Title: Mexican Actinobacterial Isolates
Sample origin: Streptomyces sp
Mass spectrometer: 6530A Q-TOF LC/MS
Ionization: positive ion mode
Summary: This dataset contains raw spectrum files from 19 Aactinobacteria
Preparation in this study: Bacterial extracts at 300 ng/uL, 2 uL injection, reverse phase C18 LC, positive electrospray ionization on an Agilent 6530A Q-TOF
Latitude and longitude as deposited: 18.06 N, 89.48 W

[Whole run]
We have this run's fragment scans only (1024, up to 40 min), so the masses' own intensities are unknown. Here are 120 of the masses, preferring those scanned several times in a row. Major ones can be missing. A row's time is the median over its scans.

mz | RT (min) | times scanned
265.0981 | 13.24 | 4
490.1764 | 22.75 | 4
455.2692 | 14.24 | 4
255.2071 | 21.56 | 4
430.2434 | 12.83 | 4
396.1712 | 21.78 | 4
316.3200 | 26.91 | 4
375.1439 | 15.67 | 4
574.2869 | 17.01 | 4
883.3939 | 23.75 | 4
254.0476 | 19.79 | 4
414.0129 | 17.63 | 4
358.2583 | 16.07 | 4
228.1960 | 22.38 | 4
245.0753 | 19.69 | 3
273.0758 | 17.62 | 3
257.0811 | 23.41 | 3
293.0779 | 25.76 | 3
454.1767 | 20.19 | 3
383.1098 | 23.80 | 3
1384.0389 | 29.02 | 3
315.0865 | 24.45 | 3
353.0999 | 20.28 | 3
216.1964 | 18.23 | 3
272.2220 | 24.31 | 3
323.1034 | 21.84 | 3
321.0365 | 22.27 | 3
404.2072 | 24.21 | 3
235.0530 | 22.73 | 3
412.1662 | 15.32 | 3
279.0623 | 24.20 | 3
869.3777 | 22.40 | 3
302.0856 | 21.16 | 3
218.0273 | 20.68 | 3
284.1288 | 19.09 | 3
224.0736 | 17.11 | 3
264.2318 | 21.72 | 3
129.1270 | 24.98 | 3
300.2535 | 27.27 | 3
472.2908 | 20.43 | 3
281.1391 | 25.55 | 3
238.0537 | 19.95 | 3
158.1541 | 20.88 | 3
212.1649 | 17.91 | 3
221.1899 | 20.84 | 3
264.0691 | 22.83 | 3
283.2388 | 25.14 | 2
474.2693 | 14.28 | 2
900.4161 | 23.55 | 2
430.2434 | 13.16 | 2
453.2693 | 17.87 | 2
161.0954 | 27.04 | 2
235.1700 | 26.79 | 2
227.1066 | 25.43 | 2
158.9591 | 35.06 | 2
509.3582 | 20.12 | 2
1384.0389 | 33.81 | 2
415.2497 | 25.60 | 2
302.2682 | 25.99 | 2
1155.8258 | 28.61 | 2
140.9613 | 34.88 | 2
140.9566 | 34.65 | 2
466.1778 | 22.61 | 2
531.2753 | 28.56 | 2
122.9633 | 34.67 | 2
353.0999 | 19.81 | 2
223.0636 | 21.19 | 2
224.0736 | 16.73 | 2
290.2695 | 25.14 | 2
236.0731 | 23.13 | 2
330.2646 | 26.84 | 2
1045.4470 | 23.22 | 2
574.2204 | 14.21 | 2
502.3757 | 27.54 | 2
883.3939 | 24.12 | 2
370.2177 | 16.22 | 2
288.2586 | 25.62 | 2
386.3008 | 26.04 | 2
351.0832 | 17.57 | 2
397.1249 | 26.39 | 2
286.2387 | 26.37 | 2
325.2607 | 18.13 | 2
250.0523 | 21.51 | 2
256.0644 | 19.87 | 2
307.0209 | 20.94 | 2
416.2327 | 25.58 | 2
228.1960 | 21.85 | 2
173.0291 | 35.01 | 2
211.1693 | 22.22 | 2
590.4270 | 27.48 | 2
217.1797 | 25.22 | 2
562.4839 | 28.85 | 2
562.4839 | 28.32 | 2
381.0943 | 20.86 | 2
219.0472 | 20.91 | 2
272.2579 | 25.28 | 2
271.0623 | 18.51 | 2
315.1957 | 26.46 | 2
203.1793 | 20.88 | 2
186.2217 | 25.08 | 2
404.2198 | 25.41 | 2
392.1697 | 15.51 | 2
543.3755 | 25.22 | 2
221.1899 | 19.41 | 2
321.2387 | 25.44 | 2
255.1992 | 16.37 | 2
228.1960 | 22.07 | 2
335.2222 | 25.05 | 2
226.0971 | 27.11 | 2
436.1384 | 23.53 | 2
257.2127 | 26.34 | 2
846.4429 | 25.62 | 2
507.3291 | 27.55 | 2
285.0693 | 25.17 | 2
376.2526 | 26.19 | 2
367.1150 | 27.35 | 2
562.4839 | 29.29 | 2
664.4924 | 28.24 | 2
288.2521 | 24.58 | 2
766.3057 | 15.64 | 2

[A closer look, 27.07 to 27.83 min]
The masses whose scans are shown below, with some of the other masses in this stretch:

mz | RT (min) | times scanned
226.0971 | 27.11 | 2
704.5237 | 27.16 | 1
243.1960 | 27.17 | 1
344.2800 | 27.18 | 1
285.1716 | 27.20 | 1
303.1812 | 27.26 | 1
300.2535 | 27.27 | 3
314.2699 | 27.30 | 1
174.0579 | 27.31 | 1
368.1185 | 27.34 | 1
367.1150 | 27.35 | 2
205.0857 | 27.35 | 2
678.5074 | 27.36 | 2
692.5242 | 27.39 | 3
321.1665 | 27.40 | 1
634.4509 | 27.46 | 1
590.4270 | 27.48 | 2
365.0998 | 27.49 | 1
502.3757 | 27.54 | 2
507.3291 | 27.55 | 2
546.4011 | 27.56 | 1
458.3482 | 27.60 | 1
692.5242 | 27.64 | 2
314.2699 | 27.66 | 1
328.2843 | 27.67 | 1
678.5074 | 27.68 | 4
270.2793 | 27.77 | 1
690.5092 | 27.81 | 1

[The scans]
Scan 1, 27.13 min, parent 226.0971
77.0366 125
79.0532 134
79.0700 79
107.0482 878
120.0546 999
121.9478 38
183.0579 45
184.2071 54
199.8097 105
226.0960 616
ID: C13H11N3O, seen as [M+H]+; assigned to Drometrizole, Cc1ccc(O)c(-n2nc3ccccc3n2)c1. (p = 0.93). Class: Azoles.
Ranked candidates for C13H11N3O [M+H]+:
- Drometrizole, Cc1ccc(O)c(-n2nc3ccccc3n2)c1, p=0.93
- other, p=0.07
Fragment ions:
- m/z 77.0366 C6H5+ phenyl
- m/z 79.0532 C6H7+
- m/z 107.0482 C7H7O+
- m/z 120.0546 C6H6N3+
- m/z 226.0960 C13H12N3O+ precursor

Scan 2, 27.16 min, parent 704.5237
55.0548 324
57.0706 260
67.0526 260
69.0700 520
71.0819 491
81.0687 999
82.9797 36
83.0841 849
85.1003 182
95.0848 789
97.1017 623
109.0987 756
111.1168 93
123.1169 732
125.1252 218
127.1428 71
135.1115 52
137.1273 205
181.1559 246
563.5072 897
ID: Fragments are those of a phosphatidylethanolamine. Mass fits PE 33:1, C38H74NO8P, as [M+H]+.
Fragment ions:
- m/z 55.0548 C4H7+
- m/z 57.0706 C4H9+
- m/z 67.0526 C5H7+
- m/z 69.0700 C5H9+
- m/z 81.0687 C6H9+
- m/z 83.0841 C6H11+
- m/z 85.1003 C6H13+
- m/z 95.0848 C7H11+
- m/z 97.1017 C7H13+
- m/z 111.1168 C8H15+
- m/z 123.1169 C9H15+
- m/z 563.5072 C36H67O4+

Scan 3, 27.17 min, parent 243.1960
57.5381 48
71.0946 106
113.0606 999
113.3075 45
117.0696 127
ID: Tentative composition C14H27O3+. (p = 0.52).
Ranked candidates for C14H26O3 [M+H]+:
- 2-(2-ethylhexoxy)ethyl 2-methylprop-2-enoate, C=C(C)C(=O)OCCOCC(CC)CCCC, p=0.28
- other, p=0.72
Fragment ions:
- m/z 113.0606 C6H9O2+
- m/z 117.0696 C9H9+

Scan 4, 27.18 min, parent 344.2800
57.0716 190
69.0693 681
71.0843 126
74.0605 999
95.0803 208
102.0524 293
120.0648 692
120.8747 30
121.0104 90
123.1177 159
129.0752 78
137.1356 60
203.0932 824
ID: Ion formula C19H38NO4+; adduct and structure open. (p = 1.00). Class: Carboxylic acids and derivatives.
Fragment ions:
- m/z 57.0716 C4H9+
- m/z 69.0693 C5H9+
- m/z 71.0843 C5H11+
- m/z 74.0605 C3H8NO+
- m/z 120.0648 C4H10NO3+
- m/z 123.1177 C9H15+

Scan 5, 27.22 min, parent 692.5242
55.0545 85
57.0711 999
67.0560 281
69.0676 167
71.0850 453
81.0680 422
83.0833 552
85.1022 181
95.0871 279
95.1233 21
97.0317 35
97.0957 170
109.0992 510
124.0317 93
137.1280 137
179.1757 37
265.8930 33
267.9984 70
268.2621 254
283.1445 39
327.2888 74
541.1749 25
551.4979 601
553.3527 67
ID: phosphatidylethanolamine; PE 32:0; C37H74NO8P; [M+H]+.
Fragment ions:
- m/z 55.0545 C4H7+
- m/z 57.0711 C4H9+
- m/z 67.0560 C5H7+
- m/z 71.0850 C5H11+
- m/z 81.0680 C6H9+
- m/z 85.1022 C6H13+
- m/z 95.0871 C7H11+
- m/z 109.0992 C8H13+
- m/z 268.2621 C17H34NO+
- m/z 327.2888 C20H39O3+

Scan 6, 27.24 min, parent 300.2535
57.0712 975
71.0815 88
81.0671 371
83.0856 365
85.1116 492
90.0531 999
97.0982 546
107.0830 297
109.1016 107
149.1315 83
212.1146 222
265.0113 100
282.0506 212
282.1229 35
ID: Likely formula C17H33NO3 ([M+H]+, ion C17H34NO3+). (p = 0.97). Class: Carboxylic acids and derivatives.
Ranked candidates for C17H33NO3 [M+H]+:
- 2-[methyl(tetradecanoyl)amino]acetic acid, CCCCCCCCCCCCCC(=O)N(C)CC(=O)O, p=0.17
- Gly-C15:0, CCCCCCCCCCCCCCC(=O)NCC(=O)O, p=0.07
- Ala-C14:0, CCCCCCCCCCCCCC(=O)NC(C)C(=O)O, p=0.06
- other, p=0.70
Fragment ions:
- m/z 57.0712 C4H9+
- m/z 83.0856 C6H11+
- m/z 90.0531 C3H8NO2+
- m/z 109.1016 C8H13+
- m/z 149.1315 C11H17+

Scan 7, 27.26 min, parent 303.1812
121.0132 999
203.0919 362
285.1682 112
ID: Neutral losses: H2O to 285.1682. Ranked ion formulas (unconfirmed): C16H23N4O2+, score 0.15.

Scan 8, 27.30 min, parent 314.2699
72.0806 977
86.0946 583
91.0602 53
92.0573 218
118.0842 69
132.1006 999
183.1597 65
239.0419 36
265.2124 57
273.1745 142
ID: Tentatively 2-(dodecanoylamino)-4-methylpentanoic acid, CCCCCCCCCCCC(=O)NC(CC(C)C)C(=O)O or a related isomer (C18H35NO3, [M+H]+). (p = 0.63). Class: Carboxylic acids and derivatives.
Ranked candidates for C18H35NO3 [M+H]+:
- 2-(dodecanoylamino)-4-methylpentanoic acid, CCCCCCCCCCCC(=O)NC(CC(C)C)C(=O)O, p=0.49
- 2-(dodecanoylamino)hexanoic acid, CCCCCCCCCCCC(=O)NC(CCCC)C(=O)O, p=0.07
- 2-(dodecanoylamino)-3-methylpentanoic acid, CCCCCCCCCCCC(=O)NC(C(=O)O)C(C)CC, p=0.06
- other, p=0.38
Fragment ions:
- m/z 72.0806 C4H10N+
- m/z 86.0946 C5H12N+
- m/z 118.0842 C5H12NO2+
- m/z 132.1006 C6H14NO2+

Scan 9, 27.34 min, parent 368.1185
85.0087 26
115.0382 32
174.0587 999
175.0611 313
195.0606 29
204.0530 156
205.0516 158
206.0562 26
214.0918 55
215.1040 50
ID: No annotation.

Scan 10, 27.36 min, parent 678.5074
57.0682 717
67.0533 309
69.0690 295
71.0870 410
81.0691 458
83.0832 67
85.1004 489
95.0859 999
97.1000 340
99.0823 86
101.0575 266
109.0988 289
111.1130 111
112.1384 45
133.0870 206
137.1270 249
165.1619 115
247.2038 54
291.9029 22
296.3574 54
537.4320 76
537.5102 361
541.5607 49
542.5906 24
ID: Likely formula C36H72NO8P ([M+H]+, ion C36H73NO8P+). (p = 0.92). Class: Glycerophospholipids.
Fragment ions:
- m/z 57.0682 C4H9+
- m/z 67.0533 C5H7+
- m/z 69.0690 C5H9+
- m/z 71.0870 C5H11+
- m/z 81.0691 C6H9+
- m/z 85.1004 C6H13+
- m/z 95.0859 C7H11+
- m/z 97.1000 C7H13+
- m/z 165.1619 C12H21+
- m/z 247.2038 C17H27O+
- m/z 541.5607 C35H73O3+

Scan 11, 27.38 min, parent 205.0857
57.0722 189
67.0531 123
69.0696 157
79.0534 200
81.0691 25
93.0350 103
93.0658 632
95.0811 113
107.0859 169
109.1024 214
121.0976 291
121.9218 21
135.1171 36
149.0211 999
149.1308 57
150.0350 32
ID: Ion formula C12H13O3+; adduct and structure open. This scan alone may not settle the call. Some main peaks are unassigned, so the spectrum may be mixed.

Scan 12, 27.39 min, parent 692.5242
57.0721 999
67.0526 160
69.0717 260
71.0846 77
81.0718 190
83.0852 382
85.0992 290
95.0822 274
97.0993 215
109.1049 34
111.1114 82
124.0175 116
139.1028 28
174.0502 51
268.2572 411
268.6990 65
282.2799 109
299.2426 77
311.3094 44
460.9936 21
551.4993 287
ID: Ion formula C37H75NO8P+; adduct and structure open. Some main peaks are unassigned, so the spectrum may be mixed.

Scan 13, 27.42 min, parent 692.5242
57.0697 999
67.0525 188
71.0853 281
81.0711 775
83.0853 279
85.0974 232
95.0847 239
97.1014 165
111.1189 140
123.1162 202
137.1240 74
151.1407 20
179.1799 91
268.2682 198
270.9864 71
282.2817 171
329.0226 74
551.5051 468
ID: [M+H]+ of PE 32:0, C37H74NO8P (rule-based lipid annotation).
Fragment ions:
- m/z 57.0697 C4H9+
- m/z 67.0525 C5H7+
- m/z 71.0853 C5H11+
- m/z 81.0711 C6H9+
- m/z 83.0853 C6H11+
- m/z 95.0847 C7H11+
- m/z 97.1014 C7H13+
- m/z 123.1162 C9H15+
- m/z 179.1799 C13H23+
- m/z 282.2817 C18H36NO+
- m/z 551.5051 C35H67O4+

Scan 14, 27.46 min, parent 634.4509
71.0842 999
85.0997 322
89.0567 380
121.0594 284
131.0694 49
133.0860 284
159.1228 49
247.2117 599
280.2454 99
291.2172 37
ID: Ion formula C33H64NO10+; adduct and structure open. (p = 0.97). Class: Phenol ethers.
Fragment ions:
- m/z 71.0842 C5H11+
- m/z 85.0997 C6H13+
- m/z 131.0694 C6H11O3+
- m/z 133.0860 C6H13O3+

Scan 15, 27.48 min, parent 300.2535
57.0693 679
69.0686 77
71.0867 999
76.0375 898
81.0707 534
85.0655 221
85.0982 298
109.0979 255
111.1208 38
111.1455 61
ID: Likely formula C17H33NO3 ([M+H]+, ion C17H34NO3+). (p = 0.93). Class: Carboxylic acids and derivatives.
Fragment ions:
- m/z 57.0693 C4H9+
- m/z 69.0686 C5H9+
- m/z 71.0867 C5H11+
- m/z 76.0375 C2H6NO2+
- m/z 81.0707 C6H9+
- m/z 85.0655 C5H9O+

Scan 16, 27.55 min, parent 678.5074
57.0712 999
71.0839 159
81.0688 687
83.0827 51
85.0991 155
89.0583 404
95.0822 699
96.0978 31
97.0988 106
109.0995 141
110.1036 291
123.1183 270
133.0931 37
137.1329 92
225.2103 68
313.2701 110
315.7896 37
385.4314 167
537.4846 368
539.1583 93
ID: PE 31:0, C36H72NO8P, [M+H]+; phosphatidylethanolamine by its class-specific fragments.
Fragment ions:
- m/z 57.0712 C4H9+
- m/z 71.0839 C5H11+
- m/z 81.0688 C6H9+
- m/z 109.0995 C8H13+
- m/z 123.1183 C9H15+
- m/z 137.1329 C10H17+
- m/z 313.2701 C19H37O3+
- m/z 537.4846 C34H65O4+

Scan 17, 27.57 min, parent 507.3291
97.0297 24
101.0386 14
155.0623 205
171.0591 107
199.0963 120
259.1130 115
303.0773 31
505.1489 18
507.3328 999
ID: Tentative composition C27H48NaO7+. This ion alone may not settle the call.

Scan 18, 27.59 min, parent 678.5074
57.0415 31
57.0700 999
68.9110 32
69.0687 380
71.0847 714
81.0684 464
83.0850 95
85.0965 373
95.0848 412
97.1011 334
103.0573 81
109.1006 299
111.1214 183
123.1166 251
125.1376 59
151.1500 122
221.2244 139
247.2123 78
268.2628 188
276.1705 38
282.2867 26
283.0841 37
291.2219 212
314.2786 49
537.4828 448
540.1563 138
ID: PE 31:0, C36H72NO8P, [M+H]+; phosphatidylethanolamine by its class-specific fragments.
Fragment ions:
- m/z 57.0700 C4H9+
- m/z 69.0687 C5H9+
- m/z 71.0847 C5H11+
- m/z 81.0684 C6H9+
- m/z 83.0850 C6H11+
- m/z 95.0848 C7H11+
- m/z 97.1011 C7H13+
- m/z 109.1006 C8H13+
- m/z 123.1166 C9H15+
- m/z 221.2244 C16H29+
- m/z 268.2628 C17H34NO+
- m/z 537.4828 C34H65O4+

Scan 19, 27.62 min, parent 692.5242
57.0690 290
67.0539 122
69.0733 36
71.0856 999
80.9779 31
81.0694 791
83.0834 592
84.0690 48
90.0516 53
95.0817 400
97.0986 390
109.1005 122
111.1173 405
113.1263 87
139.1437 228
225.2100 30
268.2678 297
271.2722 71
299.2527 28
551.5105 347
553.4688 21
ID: [M+H]+ of PE 32:0, C37H74NO8P (rule-based lipid annotation).
Fragment ions:
- m/z 57.0690 C4H9+
- m/z 67.0539 C5H7+
- m/z 71.0856 C5H11+
- m/z 81.0694 C6H9+
- m/z 109.1005 C8H13+
- m/z 111.1173 C8H15+

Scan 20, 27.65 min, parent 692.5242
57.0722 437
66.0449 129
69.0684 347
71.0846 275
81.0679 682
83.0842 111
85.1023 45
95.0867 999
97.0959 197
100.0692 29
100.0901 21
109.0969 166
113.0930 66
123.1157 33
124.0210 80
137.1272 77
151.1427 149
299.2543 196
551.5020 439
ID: Lipid: PE 32:0 (C37H74NO8P, [M+H]+).
Fragment ions:
- m/z 69.0684 C5H9+
- m/z 71.0846 C5H11+
- m/z 81.0679 C6H9+
- m/z 83.0842 C6H11+
- m/z 85.1023 C6H13+
- m/z 95.0867 C7H11+
- m/z 299.2543 C18H35O3+
- m/z 551.5020 C35H67O4+

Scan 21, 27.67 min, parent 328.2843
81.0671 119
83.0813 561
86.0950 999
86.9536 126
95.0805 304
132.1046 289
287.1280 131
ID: Likely formula C19H37NO3 ([M+H]+, ion C19H38NO3+). Some main peaks are unassigned, so the spectrum may be mixed.

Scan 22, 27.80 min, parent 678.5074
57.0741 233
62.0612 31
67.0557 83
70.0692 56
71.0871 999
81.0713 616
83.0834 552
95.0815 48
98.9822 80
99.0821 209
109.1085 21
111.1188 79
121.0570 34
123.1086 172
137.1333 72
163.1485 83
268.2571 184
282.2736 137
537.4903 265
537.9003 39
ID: Ion formula C36H73NO8P+; adduct and structure open. (p = 1.00). Class: Glycerophospholipids.
Fragment ions:
- m/z 67.0557 C5H7+
- m/z 71.0871 C5H11+
- m/z 81.0713 C6H9+
- m/z 98.9822 H4O4P+
- m/z 99.0821 C6H11O+
- m/z 137.1333 C10H17+
- m/z 163.1485 C12H19+
- m/z 537.4903 C34H65O4+

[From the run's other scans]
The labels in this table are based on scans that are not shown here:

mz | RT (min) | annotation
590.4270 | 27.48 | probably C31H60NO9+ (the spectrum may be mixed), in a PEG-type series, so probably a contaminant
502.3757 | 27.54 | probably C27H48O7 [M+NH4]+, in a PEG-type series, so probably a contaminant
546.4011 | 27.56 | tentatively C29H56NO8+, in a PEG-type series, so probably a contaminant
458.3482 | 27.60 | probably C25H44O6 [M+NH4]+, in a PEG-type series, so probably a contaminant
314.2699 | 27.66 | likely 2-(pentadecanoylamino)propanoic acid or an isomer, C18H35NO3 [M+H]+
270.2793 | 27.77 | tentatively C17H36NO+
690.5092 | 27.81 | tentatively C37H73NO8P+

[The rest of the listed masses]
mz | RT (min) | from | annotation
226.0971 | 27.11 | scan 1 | Drometrizole, C13H11N3O [M+H]+, usually a lab contaminant
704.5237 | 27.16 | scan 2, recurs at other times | PE 33:1, C38H74NO8P [M+H]+ (perhaps background, or a peak's tail)
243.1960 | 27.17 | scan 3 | tentatively C14H27O3+
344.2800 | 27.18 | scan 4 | C19H38NO4+
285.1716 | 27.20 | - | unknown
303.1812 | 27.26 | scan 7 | unknown
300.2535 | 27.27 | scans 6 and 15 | probably C17H33NO3 [M+H]+
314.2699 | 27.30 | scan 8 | tentatively 2-(dodecanoylamino)-4-methylpentanoic acid or an isomer, C18H35NO3 [M+H]+
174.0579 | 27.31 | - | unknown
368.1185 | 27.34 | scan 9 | unknown
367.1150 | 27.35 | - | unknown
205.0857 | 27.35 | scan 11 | probably C12H13O3+ (the spectrum may be mixed)
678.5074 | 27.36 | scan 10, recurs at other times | probably C36H72NO8P [M+H]+ (perhaps background, or a peak's tail)
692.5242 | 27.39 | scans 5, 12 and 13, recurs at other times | PE 32:0, C37H74NO8P [M+H]+ (perhaps background, or a peak's tail)
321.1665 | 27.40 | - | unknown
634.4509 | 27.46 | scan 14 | C33H64NO10+, in a PEG-type series, so probably a contaminant
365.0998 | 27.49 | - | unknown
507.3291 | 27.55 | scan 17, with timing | probably [M+Na]+ of the molecule that gives 502.3757 (C27H48O7), in a PEG-type series, so probably a contaminant
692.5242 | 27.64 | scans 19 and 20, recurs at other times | PE 32:0, C37H74NO8P [M+H]+ (perhaps background, or a peak's tail)
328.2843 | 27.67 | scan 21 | probably C19H37NO3 [M+H]+ (the spectrum may be mixed)
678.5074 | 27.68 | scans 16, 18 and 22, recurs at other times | PE 31:0, C36H72NO8P [M+H]+ (perhaps background, or a peak's tail)

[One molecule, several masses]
- At 27.54 min, 2 masses probably come from one molecule, C27H48O7, in a PEG-type series, so probably a contaminant: 502.3757 [M+NH4]+ and 507.3291 [M+Na]+.